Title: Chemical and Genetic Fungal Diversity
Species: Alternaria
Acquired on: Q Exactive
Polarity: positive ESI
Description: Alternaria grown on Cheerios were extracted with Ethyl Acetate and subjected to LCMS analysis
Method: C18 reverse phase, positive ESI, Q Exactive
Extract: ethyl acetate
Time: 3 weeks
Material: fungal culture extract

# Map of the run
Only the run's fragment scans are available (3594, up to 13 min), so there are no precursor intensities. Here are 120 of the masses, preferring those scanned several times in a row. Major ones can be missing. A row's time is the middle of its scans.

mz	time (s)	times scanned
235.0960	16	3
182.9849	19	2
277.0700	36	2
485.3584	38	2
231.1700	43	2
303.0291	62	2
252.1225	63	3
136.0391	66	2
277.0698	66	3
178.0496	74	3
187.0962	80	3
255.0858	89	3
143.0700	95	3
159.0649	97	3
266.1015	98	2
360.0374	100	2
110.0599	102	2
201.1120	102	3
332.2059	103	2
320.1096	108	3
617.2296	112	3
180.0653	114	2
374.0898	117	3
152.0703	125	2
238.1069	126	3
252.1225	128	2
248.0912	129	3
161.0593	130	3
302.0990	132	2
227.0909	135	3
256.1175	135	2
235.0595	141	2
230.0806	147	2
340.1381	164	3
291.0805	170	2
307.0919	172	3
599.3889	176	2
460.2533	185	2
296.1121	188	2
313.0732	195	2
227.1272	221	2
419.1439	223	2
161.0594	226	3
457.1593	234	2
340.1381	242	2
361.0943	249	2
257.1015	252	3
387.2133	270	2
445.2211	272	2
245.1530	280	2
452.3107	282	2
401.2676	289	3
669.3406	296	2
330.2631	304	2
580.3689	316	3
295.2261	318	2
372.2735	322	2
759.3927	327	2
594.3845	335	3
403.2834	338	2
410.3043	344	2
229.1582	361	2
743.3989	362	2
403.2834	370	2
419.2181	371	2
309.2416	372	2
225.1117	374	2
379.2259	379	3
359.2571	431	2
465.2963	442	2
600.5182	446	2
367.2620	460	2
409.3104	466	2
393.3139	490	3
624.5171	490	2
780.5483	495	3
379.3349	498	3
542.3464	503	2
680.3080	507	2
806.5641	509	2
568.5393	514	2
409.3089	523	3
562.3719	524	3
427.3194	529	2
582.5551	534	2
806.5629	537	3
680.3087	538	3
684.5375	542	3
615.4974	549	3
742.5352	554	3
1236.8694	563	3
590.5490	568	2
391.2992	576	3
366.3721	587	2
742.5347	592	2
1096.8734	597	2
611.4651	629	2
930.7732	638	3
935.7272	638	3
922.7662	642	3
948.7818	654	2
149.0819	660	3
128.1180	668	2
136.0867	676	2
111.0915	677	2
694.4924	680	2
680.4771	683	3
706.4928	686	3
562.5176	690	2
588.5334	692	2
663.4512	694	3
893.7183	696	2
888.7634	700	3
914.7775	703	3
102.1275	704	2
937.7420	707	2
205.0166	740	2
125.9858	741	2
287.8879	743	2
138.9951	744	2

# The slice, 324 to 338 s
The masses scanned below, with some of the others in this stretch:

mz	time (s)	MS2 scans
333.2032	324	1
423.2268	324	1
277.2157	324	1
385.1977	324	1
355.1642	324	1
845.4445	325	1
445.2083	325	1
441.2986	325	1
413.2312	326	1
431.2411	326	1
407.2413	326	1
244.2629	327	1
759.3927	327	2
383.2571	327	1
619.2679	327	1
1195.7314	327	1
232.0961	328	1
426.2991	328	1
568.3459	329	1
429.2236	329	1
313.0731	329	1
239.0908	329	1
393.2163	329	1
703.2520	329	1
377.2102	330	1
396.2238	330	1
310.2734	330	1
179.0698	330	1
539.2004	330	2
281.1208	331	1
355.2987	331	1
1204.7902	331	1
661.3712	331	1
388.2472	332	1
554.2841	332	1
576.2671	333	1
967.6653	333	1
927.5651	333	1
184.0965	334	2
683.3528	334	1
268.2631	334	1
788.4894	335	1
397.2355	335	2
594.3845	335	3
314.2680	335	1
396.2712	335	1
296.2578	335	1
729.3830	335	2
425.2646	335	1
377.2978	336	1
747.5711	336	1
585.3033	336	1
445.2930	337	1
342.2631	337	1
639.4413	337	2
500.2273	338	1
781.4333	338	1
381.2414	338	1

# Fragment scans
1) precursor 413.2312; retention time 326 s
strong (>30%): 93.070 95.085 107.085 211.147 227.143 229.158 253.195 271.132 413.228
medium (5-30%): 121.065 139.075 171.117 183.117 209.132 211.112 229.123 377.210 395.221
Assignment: The ion is C25H33O5+.
Peaks: 93.070 C7H9+; 95.085 C7H11+; 107.085 C8H11+; 121.065 C8H9O+; 139.075 C8H11O2+; 171.117 C13H15+; 183.117 C14H15+; 209.132 C16H17+; 211.112 C15H15O+; 211.147 C16H19+; 227.143 C16H19O+; 229.158 C16H21O+; 253.195 C19H25+; 271.132 C17H19O3+; 377.210 C25H29O3+ loss of 2 H2O; 395.221 C25H31O4+ loss of H2O; 413.228 C25H33O5+ precursor

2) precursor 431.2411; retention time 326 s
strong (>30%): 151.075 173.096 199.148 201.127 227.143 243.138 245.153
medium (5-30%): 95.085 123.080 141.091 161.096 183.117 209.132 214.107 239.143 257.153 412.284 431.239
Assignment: Tentative composition C25H35O6+. This ion alone may not settle the call.
Peaks: 95.085 C7H11+; 123.080 C8H11O+; 141.091 C8H13O2+; 151.075 C9H11O2+; 161.096 C11H13O+; 173.096 C12H13O+; 183.117 C14H15+; 199.148 C15H19+; 201.127 C14H17O+; 209.132 C16H17+; 227.143 C16H19O+; 239.143 C17H19O+; 243.138 C16H19O2+; 245.153 C16H21O2+; 257.153 C17H21O2+; 431.239 C25H35O6+ precursor

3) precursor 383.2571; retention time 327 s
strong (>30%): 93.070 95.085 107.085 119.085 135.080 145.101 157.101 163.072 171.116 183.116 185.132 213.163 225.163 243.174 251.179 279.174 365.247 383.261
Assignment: The ion is C25H35O3+.
Peaks: 93.070 C7H9+; 95.085 C7H11+; 107.085 C8H11+; 119.085 C9H11+; 135.080 C9H11O+; 145.101 C11H13+; 157.101 C12H13+; 171.116 C13H15+; 183.116 C14H15+; 185.132 C14H17+; 213.163 C16H21+; 225.163 C17H21+; 243.174 C17H23O+; 251.179 C19H23+; 279.174 C20H23O+; 365.247 C25H33O2+ loss of H2O; 383.261 C25H35O3+ precursor

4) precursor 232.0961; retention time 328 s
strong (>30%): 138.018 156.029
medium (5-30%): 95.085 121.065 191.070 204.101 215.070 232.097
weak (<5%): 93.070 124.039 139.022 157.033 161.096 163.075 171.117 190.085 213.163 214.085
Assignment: Tentative composition C13H14NO3+.
Peaks: 93.070 C7H9+; 95.085 C7H11+; 121.065 C8H9O+; 138.018 C6H4NO3+ loss of C7H10; 161.096 C11H13O+ loss of C2HNO2; 191.070 C11H11O3+ loss of C2H3N; 204.101 C12H14NO2+ loss of CO; 214.085 C13H12NO2+ loss of H2O; 215.070 C13H11O3+ loss of NH3; 232.097 C13H14NO3+ precursor
Chance of each structure for C13H13NO3 [M+H]+: C=C1NC(=O)C(C(=O)C=CC=CC=CC)=C1O (in silico): 0.13; not listed: 0.87

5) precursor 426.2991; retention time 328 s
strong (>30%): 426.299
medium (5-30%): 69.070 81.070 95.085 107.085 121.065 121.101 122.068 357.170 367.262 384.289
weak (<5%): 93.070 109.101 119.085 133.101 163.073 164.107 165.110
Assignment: Tentative composition C27H40NO3+.
Peaks: 69.070 C5H9+; 81.070 C6H9+; 93.070 C7H9+; 95.085 C7H11+; 107.085 C8H11+; 109.101 C8H13+; 119.085 C9H11+; 121.065 C8H9O+; 121.101 C9H13+; 133.101 C10H13+; 164.107 C10H14NO+; 367.262 C25H35O2+ loss of C2H5NO; 384.289 C25H38NO2+ loss of C2H2O; 426.299 C27H40NO3+ precursor

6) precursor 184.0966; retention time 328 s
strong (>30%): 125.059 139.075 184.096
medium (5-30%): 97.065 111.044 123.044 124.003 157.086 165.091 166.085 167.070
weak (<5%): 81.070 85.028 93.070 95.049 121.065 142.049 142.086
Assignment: The ion is C9H14NO3+.
Peaks: 81.070 C6H9+; 85.028 C4H5O2+ loss of C5H9NO; 93.070 C7H9+ loss of C2H5NO3; 95.049 C6H7O+ loss of C3H7NO2; 97.065 C6H9O+ loss of C3H5NO2; 111.044 C6H7O2+ loss of C3H7NO; 121.065 C8H9O+ loss of CH5NO2; 123.044 C7H7O2+ loss of C2H7NO; 125.059 C7H9O2+ loss of C2H5NO; 139.075 C8H11O2+ loss of CH3NO; 142.049 C6H8NO3+ loss of C3H6; 142.086 C7H12NO2+ loss of C2H2O; 157.086 C8H13O3+ loss of HCN; 166.085 C9H12NO2+ loss of H2O; 167.070 C9H11O3+ loss of NH3; 184.096 C9H14NO3+ precursor

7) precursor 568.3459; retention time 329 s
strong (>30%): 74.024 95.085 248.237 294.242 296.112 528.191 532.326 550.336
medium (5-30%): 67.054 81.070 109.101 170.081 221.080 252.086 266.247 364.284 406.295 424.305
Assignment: Tentative composition C30H50NO9+.
Peaks: 67.054 C5H7+; 74.024 C2H4NO2+; 81.070 C6H9+; 95.085 C7H11+; 109.101 C8H13+; 170.081 C8H12NO3+; 221.080 C12H13O4+; 248.237 C17H30N+; 252.086 C12H14NO5+; 266.247 C17H32NO+; 294.242 C18H32NO2+; 296.112 C14H18NO6+; 364.284 C22H38NO3+; 406.295 C24H40NO4+; 424.305 C24H42NO5+; 532.326 C30H46NO7+ loss of 2 H2O; 550.336 C30H48NO8+ loss of H2O

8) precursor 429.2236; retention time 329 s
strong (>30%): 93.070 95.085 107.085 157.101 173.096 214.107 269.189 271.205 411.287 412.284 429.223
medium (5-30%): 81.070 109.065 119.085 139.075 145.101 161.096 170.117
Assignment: Likely formula C23H34O6 ([M+Na]+, ion C23H34NaO6+). This scan alone may not settle the call.
Peaks: 81.070 C6H9+; 93.070 C7H9+; 95.085 C7H11+; 107.085 C8H11+; 109.065 C7H9O+; 119.085 C9H11+; 139.075 C8H11O2+; 145.101 C11H13+; 157.101 C12H13+; 161.096 C11H13O+; 173.096 C12H13O+; 269.189 C19H25O+; 271.205 C19H27O+; 429.223 C23H34NaO6+ precursor

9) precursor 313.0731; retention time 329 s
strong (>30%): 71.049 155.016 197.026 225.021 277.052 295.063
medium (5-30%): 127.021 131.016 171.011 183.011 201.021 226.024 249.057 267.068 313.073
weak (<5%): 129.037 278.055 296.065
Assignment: Likely formula C14H16O6S ([M+H]+, ion C14H17O6S+).
Peaks: 71.049 C4H7O+; 127.021 C6H7OS+; 131.016 C5H7O2S+; 155.016 C7H7O2S+; 171.011 C7H7O3S+; 183.011 C8H7O3S+; 197.026 C9H9O3S+; 201.021 C8H9O4S+; 225.021 C10H9O4S+ loss of C4H8O2; 249.057 C13H13O3S+ loss of CH2O2 + H2O; 267.068 C13H15O4S+ loss of CH2O2; 277.052 C14H13O4S+ loss of 2 H2O; 295.063 C14H15O5S+ loss of H2O; 313.073 C14H17O6S+ precursor

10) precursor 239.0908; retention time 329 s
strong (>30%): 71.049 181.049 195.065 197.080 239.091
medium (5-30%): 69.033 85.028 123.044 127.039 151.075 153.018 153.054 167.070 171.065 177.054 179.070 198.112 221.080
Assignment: The ion is C12H15O5+.
Peaks: 69.033 C4H5O+; 71.049 C4H7O+; 85.028 C4H5O2+; 123.044 C7H7O2+; 127.039 C6H7O3+; 151.075 C9H11O2+ loss of C3H4O3; 153.018 C7H5O4+ loss of C5H10O; 153.054 C8H9O3+ loss of C4H6O2; 167.070 C9H11O3+ loss of C3H4O2; 171.065 C8H11O4+ loss of C4H4O; 177.054 C10H9O3+ loss of C2H6O2; 179.070 C10H11O3+ loss of C2H4O2; 181.049 C9H9O4+ loss of C3H6O; 195.065 C10H11O4+ loss of C2H4O; 197.080 C10H13O4+ loss of C2H2O; 221.080 C12H13O4+ loss of H2O; 239.091 C12H15O5+ precursor

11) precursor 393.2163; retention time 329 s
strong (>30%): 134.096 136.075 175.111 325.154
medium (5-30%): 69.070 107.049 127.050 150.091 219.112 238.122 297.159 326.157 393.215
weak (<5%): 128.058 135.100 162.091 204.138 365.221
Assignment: Likely Alternarizine A, CC(C)=CCOc1ccc(CC2NC(=O)C(Cc3ccccc3)N(C)C2=O)cc1 or a close isomer (C24H28N2O3, [M+H]+). Likely class: Carboxylic acids and derivatives.
Peaks: 69.070 C5H9+; 107.049 C7H7O+; 127.050 C5H7N2O2+; 134.096 C9H12N+; 136.075 C8H10NO+; 150.091 C9H12NO+; 162.091 C10H12NO+; 175.111 C12H15O+; 219.112 C12H15N2O2+; 238.122 C16H16NO+; 297.159 C18H21N2O2+ loss of C6H8O; 325.154 C19H21N2O3+ loss of C5H8; 393.215 C24H29N2O3+ precursor

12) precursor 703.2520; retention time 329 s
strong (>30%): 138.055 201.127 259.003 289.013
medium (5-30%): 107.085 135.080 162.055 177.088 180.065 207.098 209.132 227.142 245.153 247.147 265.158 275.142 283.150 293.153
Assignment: By mass alone: 138.055 C7H8NO2+, 135.080 C9H11O+, 107.085 C8H11+.

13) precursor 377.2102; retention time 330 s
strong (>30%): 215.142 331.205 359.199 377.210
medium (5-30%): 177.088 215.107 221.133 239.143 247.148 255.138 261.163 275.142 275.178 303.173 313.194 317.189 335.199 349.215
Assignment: The ion is C25H29O3+.
Peaks: 215.107 C14H15O2+; 215.142 C15H19O+; 221.133 C17H17+; 239.143 C17H19O+; 247.148 C19H19+; 255.138 C17H19O2+; 261.163 C20H21+; 275.142 C20H19O+; 275.178 C21H23+; 303.173 C22H23O+ loss of C3H6O2; 313.194 C24H25+ loss of CH2O2 + H2O; 317.189 C23H25O+ loss of C2H4O2; 331.205 C24H27O+ loss of CH2O2; 335.199 C23H27O2+ loss of C2H2O; 349.215 C24H29O2+ loss of CO; 359.199 C25H27O2+ loss of H2O; 377.210 C25H29O3+ precursor

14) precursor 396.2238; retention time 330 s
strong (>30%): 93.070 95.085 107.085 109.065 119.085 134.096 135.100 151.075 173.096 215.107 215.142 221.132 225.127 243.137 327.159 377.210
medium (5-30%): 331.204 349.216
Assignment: By mass alone: 134.096 C9H12N+, 119.085 C9H11+, 109.065 C7H9O+, 107.085 C8H11+, 95.085 C7H11+, 93.070 C7H9+.

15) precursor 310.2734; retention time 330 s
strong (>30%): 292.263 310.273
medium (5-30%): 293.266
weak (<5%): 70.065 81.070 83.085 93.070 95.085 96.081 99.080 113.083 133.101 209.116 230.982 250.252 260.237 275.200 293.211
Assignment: The ion is C19H36NO2+.
Peaks: 292.263 C19H34NO+ loss of H2O; 310.273 C19H36NO2+ precursor

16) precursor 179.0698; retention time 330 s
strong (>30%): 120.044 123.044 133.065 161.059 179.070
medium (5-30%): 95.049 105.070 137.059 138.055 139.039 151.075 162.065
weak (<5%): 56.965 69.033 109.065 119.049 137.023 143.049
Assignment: The ion is C10H11O3+.
Peaks: 69.033 C4H5O+; 95.049 C6H7O+ loss of C4H4O2; 105.070 C8H9+ loss of C2H2O3; 109.065 C7H9O+ loss of C3H2O2; 123.044 C7H7O2+ loss of C3H4O; 133.065 C9H9O+ loss of CH2O2; 137.023 C7H5O3+ loss of C3H6; 137.059 C8H9O2+ loss of C2H2O; 139.039 C7H7O3+ loss of C3H4; 151.075 C9H11O2+ loss of CO; 161.059 C10H9O2+ loss of H2O; 179.070 C10H11O3+ precursor

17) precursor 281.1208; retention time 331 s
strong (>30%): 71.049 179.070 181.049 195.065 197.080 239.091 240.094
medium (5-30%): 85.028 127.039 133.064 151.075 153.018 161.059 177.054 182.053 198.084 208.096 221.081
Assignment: By mass alone: 127.039 C6H7O3+, 85.028 C4H5O2+, 71.049 C4H7O+.

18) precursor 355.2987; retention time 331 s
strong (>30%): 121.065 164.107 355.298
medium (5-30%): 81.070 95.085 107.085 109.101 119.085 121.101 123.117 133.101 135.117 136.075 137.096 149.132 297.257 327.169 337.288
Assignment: The ion is C25H39O+. This ion alone may not settle the call.
Peaks: 81.070 C6H9+; 95.085 C7H11+; 107.085 C8H11+; 109.101 C8H13+; 119.085 C9H11+; 121.065 C8H9O+; 121.101 C9H13+; 123.117 C9H15+; 133.101 C10H13+; 135.117 C10H15+; 137.096 C9H13O+; 149.132 C11H17+; 297.257 C22H33+ loss of C3H6O; 337.288 C25H37+ loss of H2O; 355.298 C25H39O+ precursor

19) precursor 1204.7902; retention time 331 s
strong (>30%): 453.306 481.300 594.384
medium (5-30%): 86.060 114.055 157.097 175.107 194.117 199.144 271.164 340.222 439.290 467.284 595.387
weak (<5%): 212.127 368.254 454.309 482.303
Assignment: Likely formula C30H51N5O7 ([2M+NH4]+, ion C60H106N11O14+). This ion alone may not settle the call.
Peaks: 86.060 C4H8NO+; 114.055 C5H8NO2+; 157.097 C7H13N2O2+; 175.107 C7H15N2O3+; 194.117 C11H16NO2+; 199.144 C10H19N2O2+; 271.164 C13H23N2O4+; 340.222 C17H30N3O4+

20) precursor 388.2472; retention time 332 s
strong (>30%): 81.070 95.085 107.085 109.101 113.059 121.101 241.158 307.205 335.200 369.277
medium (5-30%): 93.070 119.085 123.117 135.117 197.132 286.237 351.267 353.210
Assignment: Tentative composition C23H34NO4+.
Peaks: 81.070 C6H9+; 93.070 C7H9+; 95.085 C7H11+; 107.085 C8H11+; 109.101 C8H13+; 113.059 C6H9O2+; 119.085 C9H11+; 121.101 C9H13+; 123.117 C9H15+; 135.117 C10H15+; 197.132 C15H17+; 241.158 C17H21O+; 307.205 C22H27O+; 335.200 C23H27O2+ loss of 2 H2O + NH3; 353.210 C23H29O3+ loss of H2O + NH3

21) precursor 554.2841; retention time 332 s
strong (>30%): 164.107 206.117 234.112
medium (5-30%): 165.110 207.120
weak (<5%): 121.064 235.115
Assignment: Tentative composition C30H40N3O7+. Likely class: Carboxylic acids and derivatives.
Peaks: 164.107 C10H14NO+; 206.117 C12H16NO2+; 234.112 C13H16NO3+

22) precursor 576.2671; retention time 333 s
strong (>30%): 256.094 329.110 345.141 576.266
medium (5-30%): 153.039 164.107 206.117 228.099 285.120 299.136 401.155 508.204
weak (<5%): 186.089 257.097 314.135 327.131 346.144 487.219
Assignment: Likely formula C30H39N3O7 ([M+Na]+, ion C30H39N3NaO7+). This ion alone may not settle the call.
Peaks: 153.039 C4H9O6+; 164.107 C10H14NO+; 186.089 C10H13NNaO+; 206.117 C12H16NO2+; 228.099 C12H15NNaO2+; 256.094 C13H15NNaO3+; 285.120 C14H18N2NaO3+; 299.136 C15H20N2NaO3+; 314.135 C16H21NNaO4+; 327.131 C16H20N2NaO4+; 329.110 C15H18N2NaO5+; 345.141 C16H22N2NaO5+; 401.155 C18H24N3NaO6+•; 487.219 C27H32N2NaO5+ loss of C3H7NO2; 508.204 C25H31N3NaO7+ loss of C5H8; 576.266 C30H39N3NaO7+ precursor

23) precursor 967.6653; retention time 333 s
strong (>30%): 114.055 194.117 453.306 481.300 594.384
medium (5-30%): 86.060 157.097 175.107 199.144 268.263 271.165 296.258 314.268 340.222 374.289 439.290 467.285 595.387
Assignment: By mass alone: 157.097 C7H13N2O2+, 114.055 C5H8NO2+, 86.060 C4H8NO+.

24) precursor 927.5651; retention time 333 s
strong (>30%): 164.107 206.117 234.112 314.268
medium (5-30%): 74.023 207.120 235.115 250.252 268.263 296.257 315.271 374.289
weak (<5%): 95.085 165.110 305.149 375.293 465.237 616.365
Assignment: By mass alone: 164.107 C10H14NO+, 74.023 C2H4NO2+.

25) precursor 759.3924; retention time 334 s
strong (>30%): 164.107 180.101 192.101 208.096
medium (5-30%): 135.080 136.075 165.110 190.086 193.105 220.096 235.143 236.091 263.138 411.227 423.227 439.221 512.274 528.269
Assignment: By mass alone: 164.107 C10H14NO+, 136.075 C8H10NO+, 135.080 C9H11O+.

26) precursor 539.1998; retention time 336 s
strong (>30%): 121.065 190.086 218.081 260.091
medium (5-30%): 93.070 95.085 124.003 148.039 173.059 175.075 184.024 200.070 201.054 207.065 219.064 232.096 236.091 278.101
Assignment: By mass alone: 121.065 C8H9O+, 95.085 C7H11+, 93.070 C7H9+.

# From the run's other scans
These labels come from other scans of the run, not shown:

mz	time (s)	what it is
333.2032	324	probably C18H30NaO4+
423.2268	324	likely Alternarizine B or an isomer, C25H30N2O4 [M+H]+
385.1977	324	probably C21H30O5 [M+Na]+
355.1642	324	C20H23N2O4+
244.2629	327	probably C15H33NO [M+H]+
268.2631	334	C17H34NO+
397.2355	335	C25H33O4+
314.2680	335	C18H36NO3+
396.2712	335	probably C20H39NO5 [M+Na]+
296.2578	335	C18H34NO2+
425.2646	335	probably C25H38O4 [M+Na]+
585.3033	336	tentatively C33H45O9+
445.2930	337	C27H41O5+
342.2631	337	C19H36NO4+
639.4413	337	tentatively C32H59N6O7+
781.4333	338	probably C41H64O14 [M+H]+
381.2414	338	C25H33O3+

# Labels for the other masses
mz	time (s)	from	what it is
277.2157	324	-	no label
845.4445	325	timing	probably [2M+H]+ of the molecule that gives 423.2268 (likely Alternarizine B or an isomer)
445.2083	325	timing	probably [M+Na]+ of the molecule that gives 423.2268 (likely Alternarizine B or an isomer)
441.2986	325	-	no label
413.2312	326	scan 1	C25H33O5+
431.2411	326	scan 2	tentatively C25H35O6+
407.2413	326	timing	probably [M+H]+ of the molecule that gives 429.2236 (C23H34O6)
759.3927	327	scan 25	no label
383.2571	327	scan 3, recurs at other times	C25H35O3+ (perhaps background, or a peak's tail)
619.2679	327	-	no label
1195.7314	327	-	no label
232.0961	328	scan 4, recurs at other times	tentatively C13H14NO3+ (perhaps background, or a peak's tail)
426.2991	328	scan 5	tentatively C27H40NO3+
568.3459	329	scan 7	tentatively C30H50NO9+
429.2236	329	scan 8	probably C23H34O6 [M+Na]+
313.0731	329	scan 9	probably C14H16O6S [M+H]+
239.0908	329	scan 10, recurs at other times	C12H15O5+ (perhaps background, or a peak's tail)
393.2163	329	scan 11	likely Alternarizine A or an isomer, C24H28N2O3 [M+H]+
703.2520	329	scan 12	no label
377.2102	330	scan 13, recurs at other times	C25H29O3+ (perhaps background, or a peak's tail)
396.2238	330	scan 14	no label
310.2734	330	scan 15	C19H36NO2+
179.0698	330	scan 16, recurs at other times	C10H11O3+ (perhaps background, or a peak's tail)
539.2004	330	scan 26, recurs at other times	no label (perhaps background, or a peak's tail)
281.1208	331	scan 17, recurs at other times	no label (perhaps background, or a peak's tail)
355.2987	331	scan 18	probably C25H39O+
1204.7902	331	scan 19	probably C30H51N5O7 [2M+NH4]+
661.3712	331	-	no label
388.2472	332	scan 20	tentatively C23H34NO4+
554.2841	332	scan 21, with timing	probably [M+H]+ of the molecule that gives 576.2671 (C30H39N3O7)
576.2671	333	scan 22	probably C30H39N3O7 [M+Na]+
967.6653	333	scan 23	no label
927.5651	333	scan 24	no label
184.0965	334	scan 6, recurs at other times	C9H14NO3+ (perhaps background, or a peak's tail)
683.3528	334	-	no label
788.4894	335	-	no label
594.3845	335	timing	probably [M+H]+ of the molecule that gives 1204.7902 (C30H51N5O7)
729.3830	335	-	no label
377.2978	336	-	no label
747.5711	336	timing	probably [2M+H]+ of the molecule that gives 396.2712 (C20H39NO5)
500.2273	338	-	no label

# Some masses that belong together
- At 324 s, 3 masses probably come from one molecule, likely Alternarizine B or an isomer (C25H30N2O4): 423.2268 [M+H]+, 445.2083 [M+Na]+ and 845.4445 [2M+H]+.
- At 329 s, 2 masses probably come from one molecule, C23H34O6: 429.2236 [M+Na]+ and 407.2413 [M+H]+.
- At 331 s, 2 masses probably come from one molecule, C30H51N5O7: 1204.7902 [2M+NH4]+ and 594.3845 [M+H]+.
- At 333 s, 2 masses probably come from one molecule, C30H39N3O7: 576.2671 [M+Na]+ and 554.2841 [M+H]+.
- At 335 s, 2 masses probably come from one molecule, C20H39NO5: 396.2712 [M+Na]+ and 747.5711 [2M+H]+.